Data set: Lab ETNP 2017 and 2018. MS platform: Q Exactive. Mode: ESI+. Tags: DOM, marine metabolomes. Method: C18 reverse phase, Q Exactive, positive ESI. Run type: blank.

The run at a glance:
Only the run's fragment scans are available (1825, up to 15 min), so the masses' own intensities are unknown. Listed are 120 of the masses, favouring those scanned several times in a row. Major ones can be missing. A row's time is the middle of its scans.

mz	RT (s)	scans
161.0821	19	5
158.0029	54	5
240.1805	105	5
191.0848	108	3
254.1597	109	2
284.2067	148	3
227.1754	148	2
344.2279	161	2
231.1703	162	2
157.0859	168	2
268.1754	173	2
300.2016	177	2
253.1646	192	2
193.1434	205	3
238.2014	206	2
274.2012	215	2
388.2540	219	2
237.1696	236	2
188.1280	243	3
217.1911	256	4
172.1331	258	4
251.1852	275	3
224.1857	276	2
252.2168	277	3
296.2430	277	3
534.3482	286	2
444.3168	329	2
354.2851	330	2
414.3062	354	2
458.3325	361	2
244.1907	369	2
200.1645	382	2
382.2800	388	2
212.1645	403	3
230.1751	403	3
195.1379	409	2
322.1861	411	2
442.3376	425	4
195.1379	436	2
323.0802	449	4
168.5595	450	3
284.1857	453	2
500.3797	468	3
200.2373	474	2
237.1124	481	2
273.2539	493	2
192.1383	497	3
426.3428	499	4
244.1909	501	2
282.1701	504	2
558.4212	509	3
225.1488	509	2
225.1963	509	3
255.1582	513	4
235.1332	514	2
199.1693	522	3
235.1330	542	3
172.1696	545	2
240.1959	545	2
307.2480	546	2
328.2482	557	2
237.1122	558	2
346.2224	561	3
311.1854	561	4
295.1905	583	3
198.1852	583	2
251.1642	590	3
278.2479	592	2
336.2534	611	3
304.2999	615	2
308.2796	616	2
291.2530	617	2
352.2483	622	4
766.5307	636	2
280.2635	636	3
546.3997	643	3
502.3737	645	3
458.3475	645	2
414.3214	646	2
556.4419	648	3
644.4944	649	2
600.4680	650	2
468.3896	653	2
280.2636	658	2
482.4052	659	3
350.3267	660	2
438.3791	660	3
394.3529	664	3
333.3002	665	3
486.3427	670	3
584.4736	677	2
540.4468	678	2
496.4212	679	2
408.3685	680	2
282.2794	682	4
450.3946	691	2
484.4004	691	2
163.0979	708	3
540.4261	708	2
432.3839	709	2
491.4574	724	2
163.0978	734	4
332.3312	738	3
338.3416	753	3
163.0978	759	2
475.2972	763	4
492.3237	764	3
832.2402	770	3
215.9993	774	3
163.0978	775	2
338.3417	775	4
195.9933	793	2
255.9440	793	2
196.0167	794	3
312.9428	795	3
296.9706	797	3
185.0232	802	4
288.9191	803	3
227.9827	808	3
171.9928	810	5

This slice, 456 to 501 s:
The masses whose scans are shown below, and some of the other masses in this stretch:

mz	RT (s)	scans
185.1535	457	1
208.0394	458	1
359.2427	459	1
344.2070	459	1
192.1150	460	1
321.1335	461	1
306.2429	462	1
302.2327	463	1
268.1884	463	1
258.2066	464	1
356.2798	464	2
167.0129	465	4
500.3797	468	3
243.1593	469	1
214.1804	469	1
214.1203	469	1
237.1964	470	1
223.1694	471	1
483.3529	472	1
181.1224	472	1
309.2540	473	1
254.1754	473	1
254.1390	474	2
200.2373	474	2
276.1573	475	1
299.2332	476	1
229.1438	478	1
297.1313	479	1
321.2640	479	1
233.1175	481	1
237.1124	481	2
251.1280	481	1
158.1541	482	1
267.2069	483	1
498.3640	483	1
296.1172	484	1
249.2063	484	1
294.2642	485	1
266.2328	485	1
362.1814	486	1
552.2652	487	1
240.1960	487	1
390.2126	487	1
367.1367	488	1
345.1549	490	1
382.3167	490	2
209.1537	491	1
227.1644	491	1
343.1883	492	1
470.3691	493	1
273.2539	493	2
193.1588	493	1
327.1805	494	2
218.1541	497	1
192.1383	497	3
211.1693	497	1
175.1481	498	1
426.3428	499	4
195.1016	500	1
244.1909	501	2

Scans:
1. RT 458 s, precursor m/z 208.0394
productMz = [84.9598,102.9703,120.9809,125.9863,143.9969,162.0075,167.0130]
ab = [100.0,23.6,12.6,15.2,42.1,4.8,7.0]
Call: Probably not a sample metabolite as such: calcium adduct ion, CaC7H10N3O2+.

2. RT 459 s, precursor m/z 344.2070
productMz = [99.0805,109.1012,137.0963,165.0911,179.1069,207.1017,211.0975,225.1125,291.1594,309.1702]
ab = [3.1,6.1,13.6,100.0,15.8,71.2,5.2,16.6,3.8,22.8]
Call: Precursor loses H2O + NH3 to 309.1702. Peaks explained: 309.1702 C17H25O5+, 225.1125 C12H17O4+, 179.1069 C11H15O2+, 165.0911 C10H13O2+, 137.0963 C9H13O+, 109.1012 C8H13+. [M+NH4]+ of C17H26O6; a weak lead is CC(=O)OC1C=C(CO)C(=O)C(OC(=O)CC(C)C)C1C(C)C or something close to it. Likely class: Prenol lipids.
Candidates for C17H26O6 [M+NH4]+, with the chance of each:
  CC(=O)OC1C=C(CO)C(=O)C(OC(=O)CC(C)C)C1C(C)C: 0.11
  CCC(C)C(=O)OC1C=C(CO)C(=O)C(OC(C)=O)C1C(C)C: 0.06
  something else: 0.83

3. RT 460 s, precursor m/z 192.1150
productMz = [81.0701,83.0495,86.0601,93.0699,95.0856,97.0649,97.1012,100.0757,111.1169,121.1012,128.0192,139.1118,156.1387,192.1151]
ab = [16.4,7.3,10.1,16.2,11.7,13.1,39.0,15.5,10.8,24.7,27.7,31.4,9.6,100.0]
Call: Precursor loses HCl to 156.1387. Likely formula C9H18ClNO ([M+H]+, ion C9H19ClNO+).
Candidates for C9H18ClNO [M+H]+, with the chance of each:
  9-chlorononanamide, NC(=O)CCCCCCCCCl: 0.44
  something else: 0.56

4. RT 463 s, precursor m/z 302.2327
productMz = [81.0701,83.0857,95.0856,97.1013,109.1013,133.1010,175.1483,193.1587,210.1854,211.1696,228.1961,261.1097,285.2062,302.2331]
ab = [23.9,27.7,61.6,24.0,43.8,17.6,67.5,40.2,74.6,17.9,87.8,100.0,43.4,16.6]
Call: Precursor loses NH3 to 285.2062, C3H9NO2 to 211.1696. Peaks explained: 285.2062 C16H29O4+, 228.1961 C13H26NO2+, 210.1854 C13H24NO+, 175.1483 C13H19+, 109.1013 C8H13+, 95.0856 C7H11+. The ion is C16H32NO4+.

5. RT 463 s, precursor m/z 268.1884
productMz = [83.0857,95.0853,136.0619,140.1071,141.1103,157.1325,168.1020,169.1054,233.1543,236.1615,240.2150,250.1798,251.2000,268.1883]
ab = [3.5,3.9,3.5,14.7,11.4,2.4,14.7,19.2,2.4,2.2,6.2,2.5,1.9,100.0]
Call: Precursor loses CH4O to 236.1615. Low-mass fragments fit 136.0619 C5H6N5+, 83.0857 C6H11+. Commonly read as 136.0619 (protonated adenine), though other structures fit. No formula scored well. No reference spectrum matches.

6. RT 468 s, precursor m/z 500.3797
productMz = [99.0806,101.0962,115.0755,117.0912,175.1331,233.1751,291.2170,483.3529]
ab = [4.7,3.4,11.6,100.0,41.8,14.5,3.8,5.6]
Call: Likely PPG (8), CC(O)COC(C)COC(C)COC(C)COC(C)COC(C)COC(C)COC(C)CO (C24H50O9, [M+NH4]+). Likely class: Organooxygen compounds.
Candidates for C24H50O9 [M+NH4]+, with the chance of each:
  PPG (8), CC(O)COC(C)COC(C)COC(C)COC(C)COC(C)COC(C)COC(C)CO: 0.77
  OCCCOCCCOCCCOCCCOCCCOCCCOCCCOCCCO: 0.05
  CC(O)COC(C)COC(C)COC(C)COCC(C)OCC(C)OCC(C)OCC(C)O: 0.04
  something else: 0.14

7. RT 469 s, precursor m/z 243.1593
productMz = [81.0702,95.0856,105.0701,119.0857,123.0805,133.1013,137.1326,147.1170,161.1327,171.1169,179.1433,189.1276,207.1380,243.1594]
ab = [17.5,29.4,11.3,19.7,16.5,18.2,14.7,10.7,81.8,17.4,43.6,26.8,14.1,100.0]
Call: Precursor loses 2 H2O to 207.1380, 3 H2O to 189.1276, CH2O2 + H2O to 179.1433. Likely formula C13H22O4 ([M+H]+, ion C13H23O4+). Likely class: Fatty Acyls.

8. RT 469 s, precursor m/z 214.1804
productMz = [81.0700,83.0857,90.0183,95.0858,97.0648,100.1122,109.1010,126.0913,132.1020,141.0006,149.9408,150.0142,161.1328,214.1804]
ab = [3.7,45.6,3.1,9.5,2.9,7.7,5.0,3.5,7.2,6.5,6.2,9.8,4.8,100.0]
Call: Fragment formulas: 95.0858 C7H11+, 83.0857 C6H11+. Likely formula C12H23NO2 ([M+H]+, ion C12H24NO2+).

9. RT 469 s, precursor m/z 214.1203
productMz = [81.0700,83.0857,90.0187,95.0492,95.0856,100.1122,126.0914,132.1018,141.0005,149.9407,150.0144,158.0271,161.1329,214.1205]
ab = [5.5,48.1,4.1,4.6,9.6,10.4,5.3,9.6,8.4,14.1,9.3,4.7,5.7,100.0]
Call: Likely DEET, CCN(CC)C(=O)c1cccc(C)c1 (C12H17NO, [M+Na]+). Likely class: Benzene and substituted derivatives. This ion alone may not settle the call.

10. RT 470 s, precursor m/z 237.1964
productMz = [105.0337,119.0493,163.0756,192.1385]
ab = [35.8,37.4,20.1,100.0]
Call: Precursor loses C2H7N to 192.1385. Tentative composition C14H25N2O+. This ion alone may not settle the call.

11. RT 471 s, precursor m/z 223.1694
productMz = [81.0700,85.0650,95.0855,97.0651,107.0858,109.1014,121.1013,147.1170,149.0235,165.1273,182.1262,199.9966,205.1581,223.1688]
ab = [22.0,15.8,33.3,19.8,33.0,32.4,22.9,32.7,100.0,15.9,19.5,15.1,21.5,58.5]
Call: Precursor loses H2O to 205.1581. Fragment formulas: 107.0858 C8H11+, 95.0855 C7H11+. The ion is C14H23O2+.

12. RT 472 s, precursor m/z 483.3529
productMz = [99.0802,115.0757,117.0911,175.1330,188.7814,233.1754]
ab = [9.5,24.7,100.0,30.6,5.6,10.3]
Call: Elutes with scan 6, and the two masses fit one molecule, C24H50O9, as [M+NH4]+ there and [M+H]+ here. Tentatively PPG (8), CC(O)COC(C)COC(C)COC(C)COC(C)COC(C)COC(C)COC(C)CO (C24H50O9, [M+H]+). Likely class: Organooxygen compounds.
Candidates for C24H50O9 [M+H]+, with the chance of each:
  PPG (8), CC(O)COC(C)COC(C)COC(C)COC(C)COC(C)COC(C)COC(C)CO: 0.62
  CC(O)COC(C)COC(C)COC(C)COCC(C)OCC(C)OCC(C)OCC(C)O: 0.06
  OCCCOCCCOCCCOCCCOCCCOCCCOCCCOCCCO: 0.06
  something else: 0.26

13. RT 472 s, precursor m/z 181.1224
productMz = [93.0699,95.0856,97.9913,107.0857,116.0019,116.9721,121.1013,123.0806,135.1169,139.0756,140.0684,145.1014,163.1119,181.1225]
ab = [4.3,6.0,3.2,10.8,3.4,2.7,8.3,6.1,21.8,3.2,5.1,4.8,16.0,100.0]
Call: Precursor loses H2O to 163.1119, 2 H2O to 145.1014, CH2O2 to 135.1169, C2H4O2 to 121.1013. Fragments: 163.1119 C11H15O+, 135.1169 C10H15+, 123.0806 C8H11O+, 121.1013 C9H13+, 107.0857 C8H11+, 95.0856 C7H11+. Likely Dihydroactinidiolide, CC1(C)CCCC2(C)OC(=O)C=C12 (C11H16O2, [M+H]+). Likely class: Benzofurans.
Candidates for C11H16O2 [M+H]+, with the chance of each:
  Dihydroactinidiolide, CC1(C)CCCC2(C)OC(=O)C=C12: 0.82
  something else: 0.18

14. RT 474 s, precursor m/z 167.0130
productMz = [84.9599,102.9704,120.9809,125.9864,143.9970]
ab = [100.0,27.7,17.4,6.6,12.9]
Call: Likely inorganic or metal-containing ion.

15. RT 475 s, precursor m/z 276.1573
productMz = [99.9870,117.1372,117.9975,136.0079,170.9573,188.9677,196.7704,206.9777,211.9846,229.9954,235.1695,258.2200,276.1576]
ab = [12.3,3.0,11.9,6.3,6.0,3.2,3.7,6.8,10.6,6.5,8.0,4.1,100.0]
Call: The ion is C14H23NNaO3+. This ion alone may not settle the call.

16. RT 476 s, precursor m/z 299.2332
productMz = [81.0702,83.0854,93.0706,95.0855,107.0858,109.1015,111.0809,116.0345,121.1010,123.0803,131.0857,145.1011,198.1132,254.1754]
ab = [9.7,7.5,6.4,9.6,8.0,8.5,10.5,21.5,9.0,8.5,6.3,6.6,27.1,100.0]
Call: Precursor loses C2H7N to 254.1754. Tentative composition C16H31N2O3+. This ion alone may not settle the call.

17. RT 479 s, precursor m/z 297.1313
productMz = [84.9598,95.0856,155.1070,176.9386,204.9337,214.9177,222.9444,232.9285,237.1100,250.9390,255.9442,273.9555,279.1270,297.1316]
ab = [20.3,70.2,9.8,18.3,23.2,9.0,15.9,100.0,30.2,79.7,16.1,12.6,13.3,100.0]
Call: Precursor loses C2H4O2 to 237.1100. Assigned ions: 237.1100 C11H18NaO4+, 155.1070 C9H15O2+, 95.0856 C7H11+. Likely formula C13H22O6 ([M+Na]+, ion C13H22NaO6+). Some main peaks are unassigned, so the spectrum may be mixed.

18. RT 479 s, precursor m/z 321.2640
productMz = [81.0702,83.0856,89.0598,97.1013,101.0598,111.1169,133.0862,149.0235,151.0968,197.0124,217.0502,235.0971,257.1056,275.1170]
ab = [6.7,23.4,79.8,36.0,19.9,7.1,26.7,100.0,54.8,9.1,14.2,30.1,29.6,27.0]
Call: Peaks explained: 151.0968 C6H15O4+, 111.1169 C8H15+, 101.0598 C5H9O2+, 97.1013 C7H13+, 83.0856 C6H11+, 81.0702 C6H9+. Tentative composition C17H37O5+.
Candidates for C17H36O5 [M+H]+, with the chance of each:
  2-[2-[2-(2-nonoxyethoxy)ethoxy]ethoxy]ethanol, CCCCCCCCCOCCOCCOCCOCCO: 0.35
  11-[2-[2-(2-hydroxyethoxy)ethoxy]ethoxy]undecan-1-ol, OCCCCCCCCCCCOCCOCCOCCO: 0.07
  something else: 0.58

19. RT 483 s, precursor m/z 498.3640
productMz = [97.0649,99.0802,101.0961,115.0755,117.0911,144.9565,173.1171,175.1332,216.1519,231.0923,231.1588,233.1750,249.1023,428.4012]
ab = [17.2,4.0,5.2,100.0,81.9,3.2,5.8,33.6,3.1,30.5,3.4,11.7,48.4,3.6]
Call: Fragments: 175.1332 C9H19O3+, 117.0911 C6H13O2+, 115.0755 C6H11O2+. Likely formula C24H48O9 ([M+NH4]+, ion C24H52NO9+).

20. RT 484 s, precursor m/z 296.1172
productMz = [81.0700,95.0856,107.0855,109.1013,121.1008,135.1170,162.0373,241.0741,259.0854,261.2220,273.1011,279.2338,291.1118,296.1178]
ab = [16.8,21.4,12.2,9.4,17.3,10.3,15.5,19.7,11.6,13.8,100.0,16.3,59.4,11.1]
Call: Low-mass fragments fit 135.1170 C10H15+, 121.1008 C9H13+, 107.0855 C8H11+, 95.0856 C7H11+, 81.0700 C6H9+. No formula scored well. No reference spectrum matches.

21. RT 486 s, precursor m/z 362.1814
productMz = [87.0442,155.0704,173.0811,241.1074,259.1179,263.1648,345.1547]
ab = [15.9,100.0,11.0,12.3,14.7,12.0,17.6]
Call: Precursor loses NH3 to 345.1547. Tentatively CC1CC(=O)OC(C)CC(=O)OC(C)CC(=O)OC(C)CC(=O)O1 (C16H24O8, [M+NH4]+).
Candidates for C16H24O8 [M+NH4]+, with the chance of each:
  CC1CC(=O)OC(C)CC(=O)OC(C)CC(=O)OC(C)CC(=O)O1: 0.60
  something else: 0.40

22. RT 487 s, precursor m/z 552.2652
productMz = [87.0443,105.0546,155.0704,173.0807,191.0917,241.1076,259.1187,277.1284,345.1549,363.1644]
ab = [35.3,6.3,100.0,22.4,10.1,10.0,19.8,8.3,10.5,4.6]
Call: Fragment formulas: 345.1549 C16H25O8+, 259.1187 C12H19O6+, 191.0917 C8H15O5+, 173.0807 C8H13O4+, 155.0704 C8H11O3+, 87.0443 C4H7O2+. Likely CC(O)CC(=O)OC(C)CC(=O)OC(C)CC(=O)OC(C)CC(=O)OC(C)CC(=O)OC(C)CC(=O)O (C24H38O13, [M+NH4]+). Likely class: Carboxylic acids and derivatives.
Candidates for C24H38O13 [M+NH4]+, with the chance of each:
  CC(O)CC(=O)OC(C)CC(=O)OC(C)CC(=O)OC(C)CC(=O)OC(C)CC(=O)OC(C)CC(=O)O: 0.76
  something else: 0.24

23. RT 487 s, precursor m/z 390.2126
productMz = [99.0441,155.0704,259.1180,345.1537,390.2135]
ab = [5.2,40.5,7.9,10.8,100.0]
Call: Tentative composition C18H32NO8+.

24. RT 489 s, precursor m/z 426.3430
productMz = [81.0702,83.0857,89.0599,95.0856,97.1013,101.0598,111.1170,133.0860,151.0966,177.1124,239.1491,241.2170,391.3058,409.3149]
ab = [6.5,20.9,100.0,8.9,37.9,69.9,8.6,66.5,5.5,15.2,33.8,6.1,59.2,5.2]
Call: Precursor loses H2O + NH3 to 391.3058. Likely formula C21H44O7 ([M+NH4]+, ion C21H48NO7+). Likely class: Organooxygen compounds.
Candidates for C21H44O7 [M+NH4]+, with the chance of each:
  CCCCCCCCCC(O)COCCOCCOCCOCCOCCO: 0.14
  OCCCCCCCCCCCOCCOCCOCCOCCOCCO (in silico): 0.09
  something else: 0.77

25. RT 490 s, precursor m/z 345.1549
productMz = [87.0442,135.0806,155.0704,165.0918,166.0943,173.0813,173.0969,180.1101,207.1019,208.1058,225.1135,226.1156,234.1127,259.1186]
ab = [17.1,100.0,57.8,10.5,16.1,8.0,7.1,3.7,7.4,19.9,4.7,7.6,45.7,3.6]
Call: Comes out with scan 21, and the two masses fit one molecule, C16H24O8, as [M+NH4]+ there and [M+H]+ here. That would make the ion C16H25O8+.

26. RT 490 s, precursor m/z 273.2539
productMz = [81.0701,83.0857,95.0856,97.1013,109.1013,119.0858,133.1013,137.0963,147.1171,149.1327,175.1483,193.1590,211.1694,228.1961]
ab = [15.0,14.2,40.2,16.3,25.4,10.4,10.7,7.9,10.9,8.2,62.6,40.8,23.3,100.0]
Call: Precursor loses C2H7N to 228.1961. Low-mass fragments fit 109.1013 C8H13+, 97.1013 C7H13+, 95.0856 C7H11+, 83.0857 C6H11+, 81.0701 C6H9+. Ranked ion formulas (unconfirmed): C15H33N2O2+ 0.13. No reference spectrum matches.

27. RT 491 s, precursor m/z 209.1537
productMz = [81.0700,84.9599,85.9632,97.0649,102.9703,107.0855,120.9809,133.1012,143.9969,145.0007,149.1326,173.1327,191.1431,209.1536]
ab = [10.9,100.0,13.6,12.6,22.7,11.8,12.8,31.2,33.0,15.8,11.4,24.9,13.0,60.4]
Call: Precursor loses H2O to 191.1431, 2 H2O to 173.1327, C2H4O2 to 149.1326. Fragment formulas: 191.1431 C13H19O+, 173.1327 C13H17+, 133.1012 C10H13+, 97.0649 C6H9O+. Likely formula C13H20O2 ([M+H]+, ion C13H21O2+). Some main peaks are unassigned, so the spectrum may be mixed.

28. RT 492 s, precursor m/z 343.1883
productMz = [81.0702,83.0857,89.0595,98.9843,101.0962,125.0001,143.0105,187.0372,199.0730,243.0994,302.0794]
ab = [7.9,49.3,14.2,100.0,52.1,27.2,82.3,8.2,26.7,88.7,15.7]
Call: Tentatively bis(2-butoxyethyl) 2-hydroxyethyl phosphate, CCCCOCCOP(=O)(OCCO)OCCOCCCC (C14H31O7P, [M+H]+). Likely class: Organic phosphoric acids and derivatives.
Candidates for C14H31O7P [M+H]+, with the chance of each:
  bis(2-butoxyethyl) 2-hydroxyethyl phosphate, CCCCOCCOP(=O)(OCCO)OCCOCCCC: 0.63
  CCCCOCCOCCOP(=O)(O)OCCOCCCC (in silico): 0.05
  something else: 0.32

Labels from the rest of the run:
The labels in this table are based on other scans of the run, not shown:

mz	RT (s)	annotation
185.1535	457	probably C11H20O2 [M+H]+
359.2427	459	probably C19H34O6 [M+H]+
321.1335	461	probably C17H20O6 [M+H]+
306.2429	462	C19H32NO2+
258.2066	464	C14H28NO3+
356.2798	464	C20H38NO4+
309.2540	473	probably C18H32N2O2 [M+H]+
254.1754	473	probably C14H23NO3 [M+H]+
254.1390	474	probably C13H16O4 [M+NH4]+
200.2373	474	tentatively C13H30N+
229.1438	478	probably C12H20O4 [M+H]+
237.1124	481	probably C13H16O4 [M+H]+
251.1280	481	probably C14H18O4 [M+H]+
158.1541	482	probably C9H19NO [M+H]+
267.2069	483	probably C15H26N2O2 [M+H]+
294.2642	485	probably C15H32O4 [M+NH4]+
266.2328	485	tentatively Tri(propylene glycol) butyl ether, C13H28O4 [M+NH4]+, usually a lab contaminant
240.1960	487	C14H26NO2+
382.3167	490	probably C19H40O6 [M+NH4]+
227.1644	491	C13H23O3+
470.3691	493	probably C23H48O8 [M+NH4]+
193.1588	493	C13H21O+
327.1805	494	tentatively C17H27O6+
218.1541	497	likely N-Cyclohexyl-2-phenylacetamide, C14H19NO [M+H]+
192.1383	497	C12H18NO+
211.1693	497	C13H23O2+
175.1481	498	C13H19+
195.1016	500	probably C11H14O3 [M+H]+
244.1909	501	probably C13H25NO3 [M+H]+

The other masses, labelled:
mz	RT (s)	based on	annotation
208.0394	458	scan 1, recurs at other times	probably a calcium adduct ion (perhaps background, or a peak's tail)
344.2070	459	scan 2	tentatively CC(=O)OC1C=C(CO)C(=O)C(OC(=O)CC(C)C)C1C(C)C or an isomer, C17H26O6 [M+NH4]+
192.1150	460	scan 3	probably C9H18ClNO [M+H]+
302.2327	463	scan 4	C16H32NO4+
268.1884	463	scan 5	unknown
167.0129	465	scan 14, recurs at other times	probably an inorganic or metal-containing ion (perhaps background, or a peak's tail)
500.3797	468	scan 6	likely PPG (8), C24H50O9 [M+NH4]+, usually a lab contaminant
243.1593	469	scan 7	probably C13H22O4 [M+H]+
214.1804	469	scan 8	probably C12H23NO2 [M+H]+
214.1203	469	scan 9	likely DEET, C12H17NO [M+Na]+
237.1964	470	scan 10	tentatively C14H25N2O+
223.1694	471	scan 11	C14H23O2+
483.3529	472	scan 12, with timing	probably [M+H]+ of the molecule that gives 500.3797 (likely PPG (8)), usually a lab contaminant
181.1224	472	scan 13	likely Dihydroactinidiolide, C11H16O2 [M+H]+
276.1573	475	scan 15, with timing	probably [M+Na]+ of the molecule that gives 254.1754 (C14H23NO3)
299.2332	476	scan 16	tentatively C16H31N2O3+
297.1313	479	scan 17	probably C13H22O6 [M+Na]+ (the spectrum may be mixed)
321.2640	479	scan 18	tentatively C17H37O5+
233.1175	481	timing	probably [M+H-H2O]+ of the molecule that gives 251.1280 (C14H18O4)
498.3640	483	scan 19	probably C24H48O9 [M+NH4]+
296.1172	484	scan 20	unknown
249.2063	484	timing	probably [M+H]+ of the molecule that gives 266.2328 (tentatively Tri(propylene glycol) butyl ether), usually a lab contaminant
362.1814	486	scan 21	tentatively CC1CC(=O)OC(C)CC(=O)OC(C)CC(=O)OC(C)CC(=O)O1, C16H24O8 [M+NH4]+
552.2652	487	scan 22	likely CC(O)CC(=O)OC(C)CC(=O)OC(C)CC(=O)OC(C)CC(=O)OC(C)CC(=O)OC(C)CC(=O)O, C24H38O13 [M+NH4]+, usually a lab contaminant
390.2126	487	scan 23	tentatively C18H32NO8+
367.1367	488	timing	probably [M+Na]+ of the molecule that gives 362.1814 (tentatively CC1CC(=O)OC(C)CC(=O)OC(C)CC(=O)OC(C)CC(=O)O1)
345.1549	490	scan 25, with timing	probably [M+H]+ of the molecule that gives 362.1814 (tentatively CC1CC(=O)OC(C)CC(=O)OC(C)CC(=O)OC(C)CC(=O)O1)
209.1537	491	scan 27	probably C13H20O2 [M+H]+ (the spectrum may be mixed)
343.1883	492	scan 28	tentatively bis(2-butoxyethyl) 2-hydroxyethyl phosphate, C14H31O7P [M+H]+, usually a lab contaminant
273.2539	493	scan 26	unknown
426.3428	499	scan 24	probably C21H44O7 [M+NH4]+

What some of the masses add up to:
- At 468 s, 2 masses probably come from one molecule, likely PPG (8) (C24H50O9), usually a lab contaminant: 500.3797 [M+NH4]+ and 483.3529 [M+H]+.
- At 473 s, 2 masses probably come from one molecule, C14H23NO3: 254.1754 [M+H]+ and 276.1573 [M+Na]+.
- At 481 s, 2 masses probably come from one molecule, C14H18O4: 251.1280 [M+H]+ and 233.1175 [M+H-H2O]+.
- At 485 s, 2 masses probably come from one molecule, tentatively Tri(propylene glycol) butyl ether (C13H28O4), usually a lab contaminant: 266.2328 [M+NH4]+ and 249.2063 [M+H]+.
- At 486 s, 3 masses probably come from one molecule, tentatively CC1CC(=O)OC(C)CC(=O)OC(C)CC(=O)OC(C)CC(=O)O1 (C16H24O8): 362.1814 [M+NH4]+, 345.1549 [M+H]+ and 367.1367 [M+Na]+.